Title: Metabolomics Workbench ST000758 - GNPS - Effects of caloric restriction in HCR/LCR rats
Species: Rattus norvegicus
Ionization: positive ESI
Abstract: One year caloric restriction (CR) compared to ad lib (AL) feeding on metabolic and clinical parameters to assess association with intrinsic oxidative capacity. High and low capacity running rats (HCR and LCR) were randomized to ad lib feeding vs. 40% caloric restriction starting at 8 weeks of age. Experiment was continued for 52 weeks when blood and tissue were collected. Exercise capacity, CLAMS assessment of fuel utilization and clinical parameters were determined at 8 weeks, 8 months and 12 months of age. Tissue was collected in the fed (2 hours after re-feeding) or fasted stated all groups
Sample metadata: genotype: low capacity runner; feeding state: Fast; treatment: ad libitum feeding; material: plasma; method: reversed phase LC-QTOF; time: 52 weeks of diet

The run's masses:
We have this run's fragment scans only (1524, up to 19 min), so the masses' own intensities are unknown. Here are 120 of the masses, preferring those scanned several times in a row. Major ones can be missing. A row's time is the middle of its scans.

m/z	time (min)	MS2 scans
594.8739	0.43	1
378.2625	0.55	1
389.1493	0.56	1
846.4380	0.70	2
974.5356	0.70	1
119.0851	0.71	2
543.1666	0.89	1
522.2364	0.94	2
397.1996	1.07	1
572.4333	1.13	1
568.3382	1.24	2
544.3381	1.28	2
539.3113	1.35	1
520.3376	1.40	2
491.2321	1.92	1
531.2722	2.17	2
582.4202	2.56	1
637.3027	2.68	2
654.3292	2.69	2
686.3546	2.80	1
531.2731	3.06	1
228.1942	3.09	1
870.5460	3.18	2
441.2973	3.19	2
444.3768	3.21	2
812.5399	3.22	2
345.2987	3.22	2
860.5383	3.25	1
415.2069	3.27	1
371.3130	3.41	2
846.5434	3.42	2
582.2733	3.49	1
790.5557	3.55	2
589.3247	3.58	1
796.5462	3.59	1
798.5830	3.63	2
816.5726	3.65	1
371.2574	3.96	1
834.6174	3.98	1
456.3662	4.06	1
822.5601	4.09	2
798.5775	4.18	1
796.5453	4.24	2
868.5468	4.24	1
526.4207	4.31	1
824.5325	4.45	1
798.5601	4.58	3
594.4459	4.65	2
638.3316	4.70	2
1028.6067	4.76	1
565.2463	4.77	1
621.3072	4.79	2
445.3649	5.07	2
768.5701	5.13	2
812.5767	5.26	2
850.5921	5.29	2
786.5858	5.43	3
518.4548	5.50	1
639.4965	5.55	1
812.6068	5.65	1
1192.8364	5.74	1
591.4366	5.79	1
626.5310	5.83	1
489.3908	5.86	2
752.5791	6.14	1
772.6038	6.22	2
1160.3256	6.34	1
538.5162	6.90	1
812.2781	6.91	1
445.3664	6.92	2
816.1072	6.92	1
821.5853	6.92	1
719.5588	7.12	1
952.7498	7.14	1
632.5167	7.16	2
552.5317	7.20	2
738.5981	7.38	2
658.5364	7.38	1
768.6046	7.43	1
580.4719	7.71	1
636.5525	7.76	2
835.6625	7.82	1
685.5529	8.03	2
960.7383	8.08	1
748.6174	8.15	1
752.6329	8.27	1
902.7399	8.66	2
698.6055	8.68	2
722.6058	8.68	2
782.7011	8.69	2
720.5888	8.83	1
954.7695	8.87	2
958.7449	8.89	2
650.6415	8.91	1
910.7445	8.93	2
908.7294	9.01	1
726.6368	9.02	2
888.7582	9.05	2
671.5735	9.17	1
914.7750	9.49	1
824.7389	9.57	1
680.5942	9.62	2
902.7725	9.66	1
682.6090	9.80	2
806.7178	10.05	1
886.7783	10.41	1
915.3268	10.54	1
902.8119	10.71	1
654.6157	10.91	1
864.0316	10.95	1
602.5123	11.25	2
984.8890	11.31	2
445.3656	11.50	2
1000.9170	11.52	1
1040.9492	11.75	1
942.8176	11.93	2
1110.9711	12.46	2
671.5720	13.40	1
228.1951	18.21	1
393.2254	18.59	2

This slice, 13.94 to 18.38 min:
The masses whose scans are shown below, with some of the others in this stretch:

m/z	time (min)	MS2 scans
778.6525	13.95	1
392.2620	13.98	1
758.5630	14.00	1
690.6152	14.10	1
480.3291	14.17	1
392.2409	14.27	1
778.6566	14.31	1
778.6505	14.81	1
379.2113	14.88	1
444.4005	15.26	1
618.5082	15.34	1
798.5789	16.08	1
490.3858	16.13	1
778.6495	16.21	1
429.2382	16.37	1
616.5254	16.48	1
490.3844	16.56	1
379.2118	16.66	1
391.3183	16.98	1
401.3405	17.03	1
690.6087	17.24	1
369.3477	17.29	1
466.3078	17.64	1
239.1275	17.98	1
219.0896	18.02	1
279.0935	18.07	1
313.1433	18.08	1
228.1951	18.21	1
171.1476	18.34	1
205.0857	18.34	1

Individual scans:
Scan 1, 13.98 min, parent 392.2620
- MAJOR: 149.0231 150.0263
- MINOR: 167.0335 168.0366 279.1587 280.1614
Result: Ion formula probably C19H38NO7+. This spectrum alone may not be enough to confirm it. Estimated probability 0.71.
Peak formulas, by exact mass:
- 149.0231 = C8H5O3+
- 167.0335 = C8H7O4+
- 279.1587 = C16H23O4+

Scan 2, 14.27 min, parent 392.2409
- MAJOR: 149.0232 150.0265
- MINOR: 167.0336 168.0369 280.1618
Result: Ion formula probably C22H34NO5+. This spectrum alone may not be enough to confirm it. Estimated probability 0.53.
Peak formulas, by exact mass:
- 149.0232 = C8H5O3+
- 167.0336 = C8H7O4+

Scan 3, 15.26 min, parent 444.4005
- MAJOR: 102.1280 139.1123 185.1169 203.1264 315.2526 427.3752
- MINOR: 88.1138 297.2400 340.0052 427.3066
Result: The ion is C26H54NO4+. Estimated probability 1.00. Likely class: Fatty Acyls.
Peak formulas, by exact mass:
- 139.1123 = C9H15O+
- 185.1169 = C10H17O3+
- 203.1264 = C10H19O4+
- 315.2526 = C18H35O4+
- 427.3752 = C26H51O4+ (loss of NH3)

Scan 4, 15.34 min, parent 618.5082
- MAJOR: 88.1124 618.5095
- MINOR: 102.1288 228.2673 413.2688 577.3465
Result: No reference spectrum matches. Formula candidates: C38H68NO5+, score 0.31. Low-mass fragments fit 102.1288 C6H16N+, 88.1124 C5H14N+.

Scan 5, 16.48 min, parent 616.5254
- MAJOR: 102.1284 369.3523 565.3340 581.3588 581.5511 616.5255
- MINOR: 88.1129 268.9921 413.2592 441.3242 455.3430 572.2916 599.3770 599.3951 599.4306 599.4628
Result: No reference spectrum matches. No formula scored well. Low-mass fragments fit 102.1284 C6H16N+, 88.1129 C5H14N+.

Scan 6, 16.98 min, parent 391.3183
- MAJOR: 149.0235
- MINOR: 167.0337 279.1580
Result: Ion C25H43O3+, likely [M+H]+ of C25H42O3; structure open.

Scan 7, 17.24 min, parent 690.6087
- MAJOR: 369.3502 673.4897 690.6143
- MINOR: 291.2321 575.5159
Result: Tentatively the lipid CE 20:4 (C47H76O2, [M+NH4]+). Estimated probability 0.67.
Peak formulas, by exact mass:
- 291.2321 = C19H31O2+
- 369.3502 = C27H45+
- 575.5159 = C41H67O+
- 690.6143 = C47H80NO2+ (precursor)

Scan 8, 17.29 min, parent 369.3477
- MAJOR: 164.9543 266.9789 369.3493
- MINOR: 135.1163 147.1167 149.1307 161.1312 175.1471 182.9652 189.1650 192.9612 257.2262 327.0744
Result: Ion formula probably C27H45+. May be an in-source fragment.

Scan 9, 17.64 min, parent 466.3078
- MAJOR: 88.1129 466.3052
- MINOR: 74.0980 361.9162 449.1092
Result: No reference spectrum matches. Formula candidates: C33H40NO+, score 0.09. Low-mass fragments fit 88.1129 C5H14N+.

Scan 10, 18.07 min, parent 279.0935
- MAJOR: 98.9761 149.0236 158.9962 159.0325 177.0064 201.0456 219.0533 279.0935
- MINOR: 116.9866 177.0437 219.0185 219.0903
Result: The ion is C18H16OP+. Much of the strong signal is not assigned to this ion.

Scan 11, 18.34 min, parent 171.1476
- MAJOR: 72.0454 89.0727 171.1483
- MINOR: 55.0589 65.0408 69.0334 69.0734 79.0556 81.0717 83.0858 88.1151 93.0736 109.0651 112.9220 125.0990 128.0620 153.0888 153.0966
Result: The ion is C9H19N2O+. This scan alone may not settle the call.

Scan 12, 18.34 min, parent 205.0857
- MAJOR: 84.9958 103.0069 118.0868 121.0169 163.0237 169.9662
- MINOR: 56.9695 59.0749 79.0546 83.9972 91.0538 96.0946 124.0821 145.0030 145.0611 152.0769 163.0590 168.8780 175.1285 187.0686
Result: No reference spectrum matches. No formula scored well. Low-mass fragments fit 91.0538 C7H7+, 79.0546 C6H7+.

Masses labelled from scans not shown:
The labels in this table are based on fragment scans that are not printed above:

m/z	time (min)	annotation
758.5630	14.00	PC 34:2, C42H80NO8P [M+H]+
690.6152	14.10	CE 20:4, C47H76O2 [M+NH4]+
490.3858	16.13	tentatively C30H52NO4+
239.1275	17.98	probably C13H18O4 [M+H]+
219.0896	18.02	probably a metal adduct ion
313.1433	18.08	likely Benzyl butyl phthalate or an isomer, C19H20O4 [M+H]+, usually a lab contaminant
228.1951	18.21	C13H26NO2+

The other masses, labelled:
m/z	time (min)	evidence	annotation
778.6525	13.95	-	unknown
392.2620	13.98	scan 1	tentatively C19H38NO7+
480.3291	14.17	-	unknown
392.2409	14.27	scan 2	tentatively C22H34NO5+
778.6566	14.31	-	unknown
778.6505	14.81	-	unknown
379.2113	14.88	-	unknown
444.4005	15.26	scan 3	C26H54NO4+
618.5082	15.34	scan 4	unknown
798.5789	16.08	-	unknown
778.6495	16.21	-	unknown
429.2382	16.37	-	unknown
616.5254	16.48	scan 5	unknown
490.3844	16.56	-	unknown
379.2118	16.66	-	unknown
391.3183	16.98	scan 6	probably C25H42O3 [M+H]+
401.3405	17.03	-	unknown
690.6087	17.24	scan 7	tentatively CE 20:4, C47H76O2 [M+NH4]+
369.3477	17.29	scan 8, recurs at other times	tentatively C27H45+ (perhaps background, or a peak's tail)
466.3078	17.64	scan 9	unknown
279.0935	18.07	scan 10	probably C18H16OP+ (the spectrum may be mixed)
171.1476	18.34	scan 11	probably C9H19N2O+
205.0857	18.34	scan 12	unknown